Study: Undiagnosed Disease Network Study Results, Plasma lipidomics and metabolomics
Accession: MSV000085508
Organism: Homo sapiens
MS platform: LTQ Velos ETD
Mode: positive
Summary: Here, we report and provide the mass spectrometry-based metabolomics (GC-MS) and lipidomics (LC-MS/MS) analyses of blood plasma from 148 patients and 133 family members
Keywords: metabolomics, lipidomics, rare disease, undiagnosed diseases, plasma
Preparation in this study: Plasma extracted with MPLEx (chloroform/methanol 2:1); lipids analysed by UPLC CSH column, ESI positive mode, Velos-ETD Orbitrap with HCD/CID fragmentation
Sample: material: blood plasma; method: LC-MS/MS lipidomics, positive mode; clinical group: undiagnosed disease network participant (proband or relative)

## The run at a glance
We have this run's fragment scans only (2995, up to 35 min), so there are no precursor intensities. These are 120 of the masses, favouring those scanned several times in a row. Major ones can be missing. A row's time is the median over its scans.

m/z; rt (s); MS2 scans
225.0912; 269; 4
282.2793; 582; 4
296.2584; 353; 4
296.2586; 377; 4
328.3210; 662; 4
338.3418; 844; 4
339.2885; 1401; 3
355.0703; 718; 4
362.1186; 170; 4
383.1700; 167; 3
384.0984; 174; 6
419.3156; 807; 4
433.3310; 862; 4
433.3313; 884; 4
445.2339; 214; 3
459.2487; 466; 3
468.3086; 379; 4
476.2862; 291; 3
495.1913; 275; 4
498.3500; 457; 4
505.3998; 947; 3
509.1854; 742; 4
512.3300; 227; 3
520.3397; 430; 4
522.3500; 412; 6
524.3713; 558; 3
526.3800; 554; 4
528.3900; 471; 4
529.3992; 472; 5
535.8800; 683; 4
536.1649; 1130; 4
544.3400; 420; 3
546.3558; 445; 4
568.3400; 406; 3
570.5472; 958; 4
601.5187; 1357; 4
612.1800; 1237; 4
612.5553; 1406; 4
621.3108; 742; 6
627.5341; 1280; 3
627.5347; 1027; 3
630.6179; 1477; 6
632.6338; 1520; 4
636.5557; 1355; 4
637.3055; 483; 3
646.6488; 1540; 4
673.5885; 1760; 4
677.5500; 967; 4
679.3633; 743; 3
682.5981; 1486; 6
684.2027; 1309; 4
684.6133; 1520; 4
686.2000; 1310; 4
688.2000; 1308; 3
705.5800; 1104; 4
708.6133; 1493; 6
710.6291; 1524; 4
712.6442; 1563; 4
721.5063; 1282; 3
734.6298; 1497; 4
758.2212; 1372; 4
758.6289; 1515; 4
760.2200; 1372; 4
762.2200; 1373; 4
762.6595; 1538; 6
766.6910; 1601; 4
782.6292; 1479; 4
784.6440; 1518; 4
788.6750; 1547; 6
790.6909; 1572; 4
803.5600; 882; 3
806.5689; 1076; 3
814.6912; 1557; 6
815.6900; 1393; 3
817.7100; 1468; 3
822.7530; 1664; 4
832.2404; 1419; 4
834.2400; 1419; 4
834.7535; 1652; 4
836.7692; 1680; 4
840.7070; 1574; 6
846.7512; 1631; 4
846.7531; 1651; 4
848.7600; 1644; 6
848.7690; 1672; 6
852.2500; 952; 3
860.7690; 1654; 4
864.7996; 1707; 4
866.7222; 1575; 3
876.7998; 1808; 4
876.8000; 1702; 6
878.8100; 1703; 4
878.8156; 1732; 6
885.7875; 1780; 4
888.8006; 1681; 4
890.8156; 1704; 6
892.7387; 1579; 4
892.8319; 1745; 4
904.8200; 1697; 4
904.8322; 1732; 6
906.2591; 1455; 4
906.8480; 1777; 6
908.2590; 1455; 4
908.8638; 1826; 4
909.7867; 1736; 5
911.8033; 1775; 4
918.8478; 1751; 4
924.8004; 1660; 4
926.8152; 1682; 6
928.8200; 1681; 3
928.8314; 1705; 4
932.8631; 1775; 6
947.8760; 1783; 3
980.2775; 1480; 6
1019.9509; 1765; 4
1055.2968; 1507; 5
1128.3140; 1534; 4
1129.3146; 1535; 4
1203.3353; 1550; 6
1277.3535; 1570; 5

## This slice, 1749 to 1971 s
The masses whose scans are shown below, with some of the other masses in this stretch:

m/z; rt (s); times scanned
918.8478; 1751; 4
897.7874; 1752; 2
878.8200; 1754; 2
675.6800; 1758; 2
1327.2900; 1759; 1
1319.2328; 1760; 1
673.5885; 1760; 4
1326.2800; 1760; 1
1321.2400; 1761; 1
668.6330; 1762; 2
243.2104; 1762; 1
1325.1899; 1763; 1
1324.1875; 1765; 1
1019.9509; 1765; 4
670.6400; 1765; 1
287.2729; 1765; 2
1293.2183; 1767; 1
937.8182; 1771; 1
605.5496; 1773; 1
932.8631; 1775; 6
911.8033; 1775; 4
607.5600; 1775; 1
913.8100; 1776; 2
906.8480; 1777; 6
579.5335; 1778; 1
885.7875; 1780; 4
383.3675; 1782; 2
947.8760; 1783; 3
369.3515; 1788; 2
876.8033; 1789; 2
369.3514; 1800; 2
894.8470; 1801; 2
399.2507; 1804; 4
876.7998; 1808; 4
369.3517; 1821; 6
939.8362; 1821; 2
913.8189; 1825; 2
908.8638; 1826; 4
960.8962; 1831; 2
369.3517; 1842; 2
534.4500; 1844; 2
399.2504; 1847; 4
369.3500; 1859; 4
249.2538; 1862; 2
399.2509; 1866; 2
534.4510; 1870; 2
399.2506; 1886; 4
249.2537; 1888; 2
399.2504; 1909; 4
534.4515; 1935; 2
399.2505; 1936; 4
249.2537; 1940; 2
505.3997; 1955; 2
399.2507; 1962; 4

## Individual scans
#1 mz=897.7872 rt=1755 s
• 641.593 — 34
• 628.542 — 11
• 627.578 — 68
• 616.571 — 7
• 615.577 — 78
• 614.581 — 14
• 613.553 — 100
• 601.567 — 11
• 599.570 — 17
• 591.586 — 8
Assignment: Tentative composition C56H106NaO6+. This scan alone may not settle the call.

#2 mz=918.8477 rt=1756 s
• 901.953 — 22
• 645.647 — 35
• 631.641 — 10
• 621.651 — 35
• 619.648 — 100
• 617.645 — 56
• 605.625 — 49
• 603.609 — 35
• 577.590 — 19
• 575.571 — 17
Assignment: Tentative composition C58H112NO6+. (p = 0.81). Class: Glycerolipids.
Peak formulas, by exact mass: 577.590 C39H77O2+ | 603.609 C41H79O2+ | 605.625 C41H81O2+ | 621.651 C42H85O2+ | 631.641 C43H83O2+

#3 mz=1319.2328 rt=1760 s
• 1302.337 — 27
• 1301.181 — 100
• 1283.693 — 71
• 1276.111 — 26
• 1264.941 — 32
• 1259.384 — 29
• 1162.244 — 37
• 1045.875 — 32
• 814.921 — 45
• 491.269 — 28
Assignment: Ion formula C90H160NO4+; adduct and structure open. This ion alone may not settle the call. Some main peaks are unassigned, so the spectrum may be mixed.

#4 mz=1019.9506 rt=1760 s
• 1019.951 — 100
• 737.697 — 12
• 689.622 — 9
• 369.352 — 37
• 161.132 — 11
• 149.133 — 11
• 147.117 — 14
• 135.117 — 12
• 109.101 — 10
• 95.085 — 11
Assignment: Ion C72H123O2+, likely [M+H]+ of C72H122O2; structure open. This scan alone may not settle the call. (p = 0.71).
Peak formulas, by exact mass: 95.085 C7H11+ | 109.101 C8H13+ | 135.117 C10H15+ | 147.117 C11H15+ | 149.133 C11H17+ | 161.132 C12H17+ | 369.352 C27H45+ | 689.622 C48H81O2+ | 737.697 C54H89+ | 1019.951 C72H123O2+ (precursor)
Ranked candidates for C72H122O2 [M+H]+: CC(C)CCCC(C)C1CCC2C3CC=C4CC(CCCCCCCCC=CCCCCCCCC(=O)OC5CCC6(C)C(=CCC7C6CCC6(C)C(C(C)CCCC(C)C)CCC76)C5)CCC4(C)C3CCC12C, p=0.25 | none of these, p=0.75

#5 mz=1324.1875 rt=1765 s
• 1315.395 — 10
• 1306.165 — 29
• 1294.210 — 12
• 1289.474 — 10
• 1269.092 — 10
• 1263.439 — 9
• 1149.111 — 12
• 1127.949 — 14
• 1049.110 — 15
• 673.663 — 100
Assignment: Ion formula C90H156NaO4+; adduct and structure open. This ion alone may not settle the call. Some main peaks are unassigned, so the spectrum may be mixed.

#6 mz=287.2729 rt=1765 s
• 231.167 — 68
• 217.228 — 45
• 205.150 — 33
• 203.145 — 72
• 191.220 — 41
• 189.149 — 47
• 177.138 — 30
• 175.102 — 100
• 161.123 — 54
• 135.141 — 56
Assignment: Ion formula C21H35+; adduct and structure open. This scan alone may not settle the call. Some main peaks are unassigned, so the spectrum may be mixed.

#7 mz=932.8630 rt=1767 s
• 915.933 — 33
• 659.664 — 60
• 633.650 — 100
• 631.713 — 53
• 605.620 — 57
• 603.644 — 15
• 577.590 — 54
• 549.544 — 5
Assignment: Tentative composition C59H114NO6+.

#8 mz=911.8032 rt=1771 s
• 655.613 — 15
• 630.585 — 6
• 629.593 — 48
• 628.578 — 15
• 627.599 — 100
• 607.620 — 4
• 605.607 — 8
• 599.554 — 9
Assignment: Ion formula C57H108NaO6+; adduct and structure open. This scan alone may not settle the call.

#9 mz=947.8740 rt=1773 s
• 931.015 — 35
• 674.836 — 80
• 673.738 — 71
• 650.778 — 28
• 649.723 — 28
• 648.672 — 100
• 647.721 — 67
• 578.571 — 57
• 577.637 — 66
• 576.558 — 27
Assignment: Tentative composition C59H115N2O6+. This scan alone may not settle the call.

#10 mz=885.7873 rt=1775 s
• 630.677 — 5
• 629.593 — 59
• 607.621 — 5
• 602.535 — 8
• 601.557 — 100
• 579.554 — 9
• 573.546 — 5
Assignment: Ion C55H106NaO6+, likely [M+Na]+ of C55H106O6; structure open. This scan alone may not settle the call. (p = 0.92).
Peak formulas, by exact mass: 573.546 C35H73O5+ | 601.557 C40H73O3+

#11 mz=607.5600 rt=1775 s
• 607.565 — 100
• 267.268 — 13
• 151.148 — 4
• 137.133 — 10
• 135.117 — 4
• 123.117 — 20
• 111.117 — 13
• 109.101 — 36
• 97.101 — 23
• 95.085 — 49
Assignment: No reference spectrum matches. No confident formula. Fragments with one fitting formula: 151.148 C11H19+, 137.133 C10H17+, 135.117 C10H15+, 123.117 C9H15+, 111.117 C8H15+, 109.101 C8H13+, 97.101 C7H13+, 95.085 C7H11+.

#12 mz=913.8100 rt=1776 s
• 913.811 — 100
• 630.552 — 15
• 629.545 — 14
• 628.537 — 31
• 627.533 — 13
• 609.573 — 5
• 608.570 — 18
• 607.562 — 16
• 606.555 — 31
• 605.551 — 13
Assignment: Tentative composition C57H108NaO6+.

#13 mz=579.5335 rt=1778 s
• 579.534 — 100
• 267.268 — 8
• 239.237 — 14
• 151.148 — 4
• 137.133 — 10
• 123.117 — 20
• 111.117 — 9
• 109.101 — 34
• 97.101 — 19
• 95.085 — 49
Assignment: Tentative composition C37H71O4+.
Peak formulas, by exact mass: 95.085 C7H11+ | 97.101 C7H13+ | 109.101 C8H13+ | 111.117 C8H15+ | 123.117 C9H15+ | 137.133 C10H17+ | 151.148 C11H19+ | 239.237 C16H31O+ | 267.268 C18H35O+ | 579.534 C37H71O4+ (precursor)

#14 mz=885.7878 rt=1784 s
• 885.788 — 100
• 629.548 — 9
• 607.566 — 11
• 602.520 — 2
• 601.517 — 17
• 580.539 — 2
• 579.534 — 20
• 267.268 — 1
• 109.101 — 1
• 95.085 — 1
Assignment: Ion C55H106NaO6+, likely [M+Na]+ of C55H106O6; structure open. (p = 0.99).
Peak formulas, by exact mass: 95.085 C7H11+ | 109.101 C8H13+ | 267.268 C18H35O+ | 601.517 C37H70NaO4+ | 629.548 C39H74NaO4+ | 885.788 C55H106NaO6+ (precursor)

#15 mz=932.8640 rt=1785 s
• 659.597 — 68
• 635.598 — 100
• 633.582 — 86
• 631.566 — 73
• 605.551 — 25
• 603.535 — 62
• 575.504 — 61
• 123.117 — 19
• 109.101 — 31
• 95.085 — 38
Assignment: [M+NH4]+ of TG 56:2, C59H110O6 (rule-based lipid annotation).
Peak formulas, by exact mass: 95.085 C7H11+ | 109.101 C8H13+ | 123.117 C9H15+ | 575.504 C37H67O4+ | 603.535 C39H71O4+ | 605.551 C39H73O4+ | 631.566 C41H75O4+ | 633.582 C41H77O4+ | 635.598 C41H79O4+ | 659.597 C43H79O4+

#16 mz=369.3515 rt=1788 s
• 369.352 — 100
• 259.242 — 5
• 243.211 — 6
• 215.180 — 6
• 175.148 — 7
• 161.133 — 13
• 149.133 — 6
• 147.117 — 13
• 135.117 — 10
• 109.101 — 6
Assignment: Ion formula C27H45+; adduct and structure open. (p = 1.00).
Peak formulas, by exact mass: 109.101 C8H13+ | 135.117 C10H15+ | 147.117 C11H15+ | 149.133 C11H17+ | 161.133 C12H17+ | 175.148 C13H19+ | 215.180 C16H23+ | 243.211 C18H27+ | 259.242 C19H31+ | 369.352 C27H45+ (precursor)

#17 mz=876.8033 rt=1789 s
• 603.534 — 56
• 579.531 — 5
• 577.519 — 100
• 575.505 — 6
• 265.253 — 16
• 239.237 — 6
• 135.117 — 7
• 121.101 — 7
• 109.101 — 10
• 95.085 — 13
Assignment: Level 3: TG 52:2 | C55H102O6 | [M+NH4]+.
Peak formulas, by exact mass: 95.085 C7H11+ | 109.101 C8H13+ | 121.101 C9H13+ | 135.117 C10H15+ | 239.237 C16H31O+ | 265.253 C18H33O+ | 575.505 C37H67O4+ | 577.519 C37H69O4+ | 603.534 C39H71O4+

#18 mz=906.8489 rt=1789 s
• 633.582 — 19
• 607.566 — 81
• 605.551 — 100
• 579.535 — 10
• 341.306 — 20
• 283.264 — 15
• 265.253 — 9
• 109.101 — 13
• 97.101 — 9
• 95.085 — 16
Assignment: Lipid: TG 54:1 (C57H108O6, [M+NH4]+). Sum composition; the individual chains are not resolved.
Peak formulas, by exact mass: 95.085 C7H11+ | 97.101 C7H13+ | 109.101 C8H13+ | 265.253 C18H33O+ | 283.264 C18H35O2+ | 341.306 C21H41O3+ | 579.535 C37H71O4+ | 605.551 C39H73O4+ | 607.566 C39H75O4+ | 633.582 C41H77O4+

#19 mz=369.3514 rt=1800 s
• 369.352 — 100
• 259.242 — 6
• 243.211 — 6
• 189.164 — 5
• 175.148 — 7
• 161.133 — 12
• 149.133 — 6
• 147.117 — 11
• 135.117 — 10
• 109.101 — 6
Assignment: Ion formula C27H45+; adduct and structure open. (p = 1.00). Class: Steroids and steroid derivatives.
Peak formulas, by exact mass: 109.101 C8H13+ | 135.117 C10H15+ | 147.117 C11H15+ | 149.133 C11H17+ | 161.133 C12H17+ | 175.148 C13H19+ | 189.164 C14H21+ | 243.211 C18H27+ | 259.242 C19H31+ | 369.352 C27H45+ (precursor)

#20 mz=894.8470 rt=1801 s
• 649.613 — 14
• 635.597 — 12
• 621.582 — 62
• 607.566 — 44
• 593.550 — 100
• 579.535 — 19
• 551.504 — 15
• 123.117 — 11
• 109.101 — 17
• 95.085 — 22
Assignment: triacylglycerol; TG 53:0; C56H108O6; [M+NH4]+.
Peak formulas, by exact mass: 95.085 C7H11+ | 109.101 C8H13+ | 123.117 C9H15+ | 551.504 C35H67O4+ | 579.535 C37H71O4+ | 593.550 C38H73O4+ | 607.566 C39H75O4+ | 621.582 C40H77O4+ | 635.597 C41H79O4+ | 649.613 C42H81O4+

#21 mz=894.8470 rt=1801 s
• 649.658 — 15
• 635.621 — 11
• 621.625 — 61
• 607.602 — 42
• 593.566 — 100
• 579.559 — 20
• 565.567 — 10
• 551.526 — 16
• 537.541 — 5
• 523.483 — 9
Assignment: Tentative composition C56H112NO6+.

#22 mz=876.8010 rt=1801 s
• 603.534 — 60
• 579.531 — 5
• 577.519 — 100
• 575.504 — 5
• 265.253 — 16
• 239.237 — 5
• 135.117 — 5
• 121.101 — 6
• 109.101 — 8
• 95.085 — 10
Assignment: Level 3: TG 52:2 | C55H102O6 | [M+NH4]+.
Peak formulas, by exact mass: 95.085 C7H11+ | 109.101 C8H13+ | 121.101 C9H13+ | 135.117 C10H15+ | 239.237 C16H31O+ | 265.253 C18H33O+ | 575.504 C37H67O4+ | 577.519 C37H69O4+ | 603.534 C39H71O4+

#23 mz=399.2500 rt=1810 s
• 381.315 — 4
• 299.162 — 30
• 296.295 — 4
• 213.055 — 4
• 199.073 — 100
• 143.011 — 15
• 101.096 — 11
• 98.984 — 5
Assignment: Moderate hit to Tri(butoxyethyl)phosphate, CCCCOCCOP(=O)(OCCOCCCC)OCCOCCCC; C18H39O7P as [M+H]+. The formula is firmer than the structure.
Peak formulas, by exact mass: 98.984 H4O4P+ | 101.096 C6H13O+ | 143.011 C2H8O5P+ | 199.073 C6H16O5P+ | 299.162 C12H28O6P+

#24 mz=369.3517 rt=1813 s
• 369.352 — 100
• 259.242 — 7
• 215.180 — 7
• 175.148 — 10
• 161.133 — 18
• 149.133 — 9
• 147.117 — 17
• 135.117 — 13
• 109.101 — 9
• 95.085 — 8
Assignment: Ion formula C27H45+; adduct and structure open. (p = 1.00).
Peak formulas, by exact mass: 95.085 C7H11+ | 109.101 C8H13+ | 135.117 C10H15+ | 147.117 C11H15+ | 149.133 C11H17+ | 161.133 C12H17+ | 175.148 C13H19+ | 215.180 C16H23+ | 259.242 C19H31+ | 369.352 C27H45+ (precursor)

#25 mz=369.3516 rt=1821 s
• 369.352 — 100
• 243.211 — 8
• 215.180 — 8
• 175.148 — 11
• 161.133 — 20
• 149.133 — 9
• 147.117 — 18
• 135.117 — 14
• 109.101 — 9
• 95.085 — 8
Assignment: Ion formula C27H45+; adduct and structure open. (p = 1.00).
Peak formulas, by exact mass: 95.085 C7H11+ | 109.101 C8H13+ | 135.117 C10H15+ | 147.117 C11H15+ | 149.133 C11H17+ | 161.133 C12H17+ | 175.148 C13H19+ | 215.180 C16H23+ | 243.211 C18H27+ | 369.352 C27H45+ (precursor)

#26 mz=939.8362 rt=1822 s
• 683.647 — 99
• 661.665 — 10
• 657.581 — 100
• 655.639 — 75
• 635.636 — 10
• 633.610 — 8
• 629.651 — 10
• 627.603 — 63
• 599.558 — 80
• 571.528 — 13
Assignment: Tentative composition C59H112NaO6+.
Peak formulas, by exact mass: 571.528 C35H71O5+ | 599.558 C37H75O5+ | 627.603 C41H80NaO2+ | 635.636 C42H83O3+

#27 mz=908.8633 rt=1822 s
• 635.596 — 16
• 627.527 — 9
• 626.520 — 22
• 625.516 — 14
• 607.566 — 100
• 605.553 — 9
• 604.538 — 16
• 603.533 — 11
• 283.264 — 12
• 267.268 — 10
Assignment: triacylglycerol; TG 54:0; C57H110O6; [M+NH4]+.
Peak formulas, by exact mass: 267.268 C18H35O+ | 283.264 C18H35O2+ | 607.566 C39H75O4+ | 635.596 C41H79O4+

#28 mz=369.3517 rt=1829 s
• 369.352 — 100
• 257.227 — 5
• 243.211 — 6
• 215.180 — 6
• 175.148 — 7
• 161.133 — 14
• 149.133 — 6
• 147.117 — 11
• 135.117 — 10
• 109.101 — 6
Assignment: Ion formula C27H45+; adduct and structure open. (p = 1.00).
Peak formulas, by exact mass: 109.101 C8H13+ | 135.117 C10H15+ | 147.117 C11H15+ | 149.133 C11H17+ | 161.133 C12H17+ | 175.148 C13H19+ | 215.180 C16H23+ | 243.211 C18H27+ | 257.227 C19H29+ | 369.352 C27H45+ (precursor)

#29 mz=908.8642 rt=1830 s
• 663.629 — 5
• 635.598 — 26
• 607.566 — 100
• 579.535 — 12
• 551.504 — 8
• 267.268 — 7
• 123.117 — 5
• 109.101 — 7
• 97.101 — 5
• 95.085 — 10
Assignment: triacylglycerol; TG 54:0; C57H110O6; [M+NH4]+. Only the total of carbons and double bonds is known.
Peak formulas, by exact mass: 95.085 C7H11+ | 97.101 C7H13+ | 109.101 C8H13+ | 123.117 C9H15+ | 267.268 C18H35O+ | 551.504 C35H67O4+ | 579.535 C37H71O4+ | 607.566 C39H75O4+ | 635.598 C41H79O4+ | 663.629 C43H83O4+

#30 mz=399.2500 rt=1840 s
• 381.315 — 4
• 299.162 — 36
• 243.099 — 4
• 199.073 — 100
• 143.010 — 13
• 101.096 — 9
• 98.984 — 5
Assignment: Level 3: C18H39O7P | [M+H]+ | Tri(butoxyethyl)phosphate or isomer | CCCCOCCOP(=O)(OCCOCCCC)OCCOCCCC.
Peak formulas, by exact mass: 98.984 H4O4P+ | 101.096 C6H13O+ | 143.010 C2H8O5P+ | 199.073 C6H16O5P+ | 243.099 C8H20O6P+ | 299.162 C12H28O6P+

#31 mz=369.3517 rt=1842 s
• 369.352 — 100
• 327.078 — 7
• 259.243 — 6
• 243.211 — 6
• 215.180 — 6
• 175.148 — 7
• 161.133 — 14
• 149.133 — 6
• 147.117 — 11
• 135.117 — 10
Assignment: Ion formula C27H45+; adduct and structure open. (p = 1.00).
Peak formulas, by exact mass: 135.117 C10H15+ | 147.117 C11H15+ | 149.133 C11H17+ | 161.133 C12H17+ | 175.148 C13H19+ | 215.180 C16H23+ | 243.211 C18H27+ | 259.243 C19H31+ | 369.352 C27H45+ (precursor)

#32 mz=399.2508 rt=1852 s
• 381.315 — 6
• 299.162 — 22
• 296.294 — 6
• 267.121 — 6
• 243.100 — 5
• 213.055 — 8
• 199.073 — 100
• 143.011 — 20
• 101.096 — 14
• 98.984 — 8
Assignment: Level 3: C18H39O7P | [M+H]+ | Tri(butoxyethyl)phosphate or isomer | CCCCOCCOP(=O)(OCCOCCCC)OCCOCCCC.
Peak formulas, by exact mass: 98.984 H4O4P+ | 101.096 C6H13O+ | 143.011 C2H8O5P+ | 199.073 C6H16O5P+ | 243.100 C8H20O6P+ | 299.162 C12H28O6P+

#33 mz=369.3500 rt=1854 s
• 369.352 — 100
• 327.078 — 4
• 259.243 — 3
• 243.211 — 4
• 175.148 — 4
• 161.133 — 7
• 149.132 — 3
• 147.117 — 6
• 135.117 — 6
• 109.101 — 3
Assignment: Ion formula C27H45+; adduct and structure open. (p = 1.00).
Peak formulas, by exact mass: 109.101 C8H13+ | 135.117 C10H15+ | 147.117 C11H15+ | 149.132 C11H17+ | 161.133 C12H17+ | 175.148 C13H19+ | 243.211 C18H27+ | 259.243 C19H31+ | 369.352 C27H45+ (precursor)

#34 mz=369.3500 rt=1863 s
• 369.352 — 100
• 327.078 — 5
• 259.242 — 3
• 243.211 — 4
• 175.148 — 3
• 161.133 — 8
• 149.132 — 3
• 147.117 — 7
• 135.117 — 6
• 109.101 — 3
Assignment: Ion formula C27H45+; adduct and structure open. (p = 1.00).
Peak formulas, by exact mass: 109.101 C8H13+ | 135.117 C10H15+ | 147.117 C11H15+ | 149.132 C11H17+ | 161.133 C12H17+ | 175.148 C13H19+ | 243.211 C18H27+ | 259.242 C19H31+ | 369.352 C27H45+ (precursor)

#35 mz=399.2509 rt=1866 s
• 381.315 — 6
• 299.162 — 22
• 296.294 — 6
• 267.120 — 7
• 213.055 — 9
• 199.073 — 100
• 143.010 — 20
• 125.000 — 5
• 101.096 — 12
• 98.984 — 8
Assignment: Formula C18H39O7P, ion [M+H]+. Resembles Tri(butoxyethyl)phosphate (CCCCOCCOP(=O)(OCCOCCCC)OCCOCCCC) but not peak for peak; possibly an isomer.
Peak formulas, by exact mass: 98.984 H4O4P+ | 101.096 C6H13O+ | 125.000 C2H6O4P+ | 143.010 C2H8O5P+ | 199.073 C6H16O5P+ | 299.162 C12H28O6P+

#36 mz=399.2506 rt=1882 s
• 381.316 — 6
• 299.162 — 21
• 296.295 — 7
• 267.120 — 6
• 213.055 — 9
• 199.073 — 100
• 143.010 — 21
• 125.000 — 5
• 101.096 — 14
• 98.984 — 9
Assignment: C18H39O7P, [M+H]+: Tri(butoxyethyl)phosphate or an isomer (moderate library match). CCCCOCCOP(=O)(OCCOCCCC)OCCOCCCC.
Peak formulas, by exact mass: 98.984 H4O4P+ | 101.096 C6H13O+ | 125.000 C2H6O4P+ | 143.010 C2H8O5P+ | 199.073 C6H16O5P+ | 299.162 C12H28O6P+

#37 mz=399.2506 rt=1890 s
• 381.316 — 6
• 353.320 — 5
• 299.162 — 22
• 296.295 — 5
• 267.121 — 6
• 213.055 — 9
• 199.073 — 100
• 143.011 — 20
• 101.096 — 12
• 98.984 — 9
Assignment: [M+H]+ of C18H39O7P. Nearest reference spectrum Tri(butoxyethyl)phosphate, CCCCOCCOP(=O)(OCCOCCCC)OCCOCCCC; the fit is partial, so an isomer is as likely.
Peak formulas, by exact mass: 98.984 H4O4P+ | 101.096 C6H13O+ | 143.011 C2H8O5P+ | 199.073 C6H16O5P+ | 299.162 C12H28O6P+

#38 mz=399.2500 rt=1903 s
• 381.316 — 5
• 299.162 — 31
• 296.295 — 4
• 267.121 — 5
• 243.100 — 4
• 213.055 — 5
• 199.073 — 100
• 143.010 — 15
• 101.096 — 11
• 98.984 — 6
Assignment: Formula C18H39O7P, ion [M+H]+. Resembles Tri(butoxyethyl)phosphate (CCCCOCCOP(=O)(OCCOCCCC)OCCOCCCC) but not peak for peak; possibly an isomer.
Peak formulas, by exact mass: 98.984 H4O4P+ | 101.096 C6H13O+ | 143.010 C2H8O5P+ | 199.073 C6H16O5P+ | 243.100 C8H20O6P+ | 299.162 C12H28O6P+

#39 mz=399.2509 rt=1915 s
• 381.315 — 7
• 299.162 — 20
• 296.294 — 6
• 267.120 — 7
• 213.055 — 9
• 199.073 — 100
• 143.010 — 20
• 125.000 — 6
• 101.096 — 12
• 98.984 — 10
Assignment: C18H39O7P, [M+H]+: Tri(butoxyethyl)phosphate or an isomer (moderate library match). CCCCOCCOP(=O)(OCCOCCCC)OCCOCCCC.
Peak formulas, by exact mass: 125.000 C2H6O4P+ | 143.010 C2H8O5P+ | 199.073 C6H16O5P+ | 299.162 C12H28O6P+

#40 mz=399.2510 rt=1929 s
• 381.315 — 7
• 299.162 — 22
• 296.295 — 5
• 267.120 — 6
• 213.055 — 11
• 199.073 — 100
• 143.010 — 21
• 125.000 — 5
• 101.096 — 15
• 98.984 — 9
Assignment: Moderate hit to Tri(butoxyethyl)phosphate, CCCCOCCOP(=O)(OCCOCCCC)OCCOCCCC; C18H39O7P as [M+H]+. The formula is firmer than the structure.
Peak formulas, by exact mass: 98.984 H4O4P+ | 101.096 C6H13O+ | 125.000 C2H6O4P+ | 143.010 C2H8O5P+ | 199.073 C6H16O5P+ | 299.162 C12H28O6P+

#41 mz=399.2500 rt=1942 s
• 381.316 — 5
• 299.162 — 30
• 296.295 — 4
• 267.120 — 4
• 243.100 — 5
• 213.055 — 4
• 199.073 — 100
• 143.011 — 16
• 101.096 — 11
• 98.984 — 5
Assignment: [M+H]+ of C18H39O7P. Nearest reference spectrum Tri(butoxyethyl)phosphate, C(COP(=O)(OCCOCCCC)OCCOCCCC)OCCCC; the fit is partial, so an isomer is as likely.
Peak formulas, by exact mass: 98.984 H4O4P+ | 101.096 C6H13O+ | 143.011 C2H8O5P+ | 199.073 C6H16O5P+ | 243.100 C8H20O6P+ | 299.162 C12H28O6P+

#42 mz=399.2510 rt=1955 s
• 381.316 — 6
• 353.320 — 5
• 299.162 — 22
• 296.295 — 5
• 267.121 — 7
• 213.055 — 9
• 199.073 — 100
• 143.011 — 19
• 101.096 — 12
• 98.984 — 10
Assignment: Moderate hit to Tri(butoxyethyl)phosphate, CCCCOCCOP(=O)(OCCOCCCC)OCCOCCCC; C18H39O7P as [M+H]+. The formula is firmer than the structure.
Peak formulas, by exact mass: 98.984 H4O4P+ | 101.096 C6H13O+ | 143.011 C2H8O5P+ | 199.073 C6H16O5P+ | 299.162 C12H28O6P+

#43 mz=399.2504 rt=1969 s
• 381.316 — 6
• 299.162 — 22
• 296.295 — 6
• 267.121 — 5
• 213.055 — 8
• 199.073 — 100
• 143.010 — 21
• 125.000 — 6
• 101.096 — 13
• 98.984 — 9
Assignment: Tentative: Tri(butoxyethyl)phosphate (C18H39O7P, [M+H]+), CCCCOCCOP(=O)(OCCOCCCC)OCCOCCCC, or a close isomer.
Peak formulas, by exact mass: 98.984 H4O4P+ | 101.096 C6H13O+ | 125.000 C2H6O4P+ | 143.010 C2H8O5P+ | 199.073 C6H16O5P+ | 299.162 C12H28O6P+

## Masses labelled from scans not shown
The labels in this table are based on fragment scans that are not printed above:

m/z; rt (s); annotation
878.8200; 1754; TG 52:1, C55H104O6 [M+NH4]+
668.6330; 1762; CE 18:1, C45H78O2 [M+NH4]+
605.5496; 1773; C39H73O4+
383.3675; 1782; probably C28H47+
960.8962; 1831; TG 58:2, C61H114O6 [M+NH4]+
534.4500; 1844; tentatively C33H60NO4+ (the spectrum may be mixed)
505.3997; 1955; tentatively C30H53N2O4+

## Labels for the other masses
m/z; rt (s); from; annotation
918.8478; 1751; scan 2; tentatively C58H112NO6+
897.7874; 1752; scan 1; tentatively C56H106NaO6+
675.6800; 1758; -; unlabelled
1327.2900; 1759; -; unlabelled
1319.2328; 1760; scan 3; probably C90H160NO4+ (the spectrum may be mixed)
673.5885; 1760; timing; probably [M+Na]+ of the molecule that gives 668.6330 (CE 18:1)
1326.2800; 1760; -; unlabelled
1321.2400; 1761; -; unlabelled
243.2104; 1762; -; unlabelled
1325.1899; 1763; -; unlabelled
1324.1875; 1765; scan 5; probably C90H156NaO4+ (the spectrum may be mixed)
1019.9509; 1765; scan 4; probably C72H122O2 [M+H]+
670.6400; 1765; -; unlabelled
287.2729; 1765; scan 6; probably C21H35+ (the spectrum may be mixed)
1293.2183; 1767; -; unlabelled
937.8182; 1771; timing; probably [M+Na]+ of the molecule that gives 932.8631 (TG 56:2)
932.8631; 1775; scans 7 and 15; TG 56:2, C59H110O6 [M+NH4]+
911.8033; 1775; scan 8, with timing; probably [M+Na]+ of the molecule that gives 906.8480 (TG 54:1)
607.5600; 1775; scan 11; unlabelled
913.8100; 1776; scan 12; perhaps an isotope peak of C57H108NaO6+
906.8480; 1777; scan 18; TG 54:1, C57H108O6 [M+NH4]+
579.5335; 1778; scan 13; tentatively C37H71O4+
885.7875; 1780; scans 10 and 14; probably C55H106O6 [M+Na]+
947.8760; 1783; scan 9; tentatively C59H115N2O6+
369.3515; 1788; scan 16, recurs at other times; C27H45+ (perhaps background, or a peak's tail)
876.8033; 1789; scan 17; TG 52:2, C55H102O6 [M+NH4]+
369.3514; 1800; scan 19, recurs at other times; C27H45+ (perhaps background, or a peak's tail)
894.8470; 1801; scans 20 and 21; TG 53:0, C56H108O6 [M+NH4]+
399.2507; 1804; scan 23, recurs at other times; tentatively Tri(butoxyethyl)phosphate or an isomer, C18H39O7P [M+H]+, usually a lab contaminant (perhaps background, or a peak's tail)
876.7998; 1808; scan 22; TG 52:2, C55H102O6 [M+NH4]+
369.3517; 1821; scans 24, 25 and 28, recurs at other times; C27H45+ (perhaps background, or a peak's tail)
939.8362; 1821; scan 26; tentatively C59H112NaO6+
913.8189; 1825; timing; probably [M+Na]+ of the molecule that gives 908.8638 (TG 54:0)
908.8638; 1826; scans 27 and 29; TG 54:0, C57H110O6 [M+NH4]+
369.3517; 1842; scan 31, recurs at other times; C27H45+ (perhaps background, or a peak's tail)
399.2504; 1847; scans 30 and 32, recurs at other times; tentatively Tri(butoxyethyl)phosphate or an isomer, C18H39O7P [M+H]+, usually a lab contaminant (perhaps background, or a peak's tail)
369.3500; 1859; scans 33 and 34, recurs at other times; C27H45+ (perhaps background, or a peak's tail)
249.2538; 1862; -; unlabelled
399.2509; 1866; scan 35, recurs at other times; tentatively Tri(butoxyethyl)phosphate or an isomer, C18H39O7P [M+H]+, usually a lab contaminant (perhaps background, or a peak's tail)
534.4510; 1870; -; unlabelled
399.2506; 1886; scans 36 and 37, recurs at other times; tentatively Tri(butoxyethyl)phosphate or an isomer, C18H39O7P [M+H]+, usually a lab contaminant (perhaps background, or a peak's tail)
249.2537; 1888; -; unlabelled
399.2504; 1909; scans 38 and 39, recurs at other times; tentatively Tri(butoxyethyl)phosphate or an isomer, C18H39O7P [M+H]+, usually a lab contaminant (perhaps background, or a peak's tail)
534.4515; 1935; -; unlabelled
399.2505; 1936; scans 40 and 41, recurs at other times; tentatively Tri(butoxyethyl)phosphate or an isomer, C18H39O7P [M+H]+, usually a lab contaminant (perhaps background, or a peak's tail)
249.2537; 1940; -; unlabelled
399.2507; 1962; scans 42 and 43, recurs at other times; tentatively Tri(butoxyethyl)phosphate or an isomer, C18H39O7P [M+H]+, usually a lab contaminant (perhaps background, or a peak's tail)

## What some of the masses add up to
- At 1762 s, 2 masses probably come from one molecule, CE 18:1 (C45H78O2): 668.6330 [M+NH4]+ and 673.5885 [M+Na]+.
- At 1775 s, 2 masses probably come from one molecule, TG 56:2 (C59H110O6): 932.8631 [M+NH4]+ and 937.8182 [M+Na]+.
- At 1777 s, 2 masses probably come from one molecule, TG 54:1 (C57H108O6): 906.8480 [M+NH4]+ and 911.8033 [M+Na]+.
- At 1826 s, 2 masses probably come from one molecule, TG 54:0 (C57H110O6): 908.8638 [M+NH4]+ and 913.8189 [M+Na]+.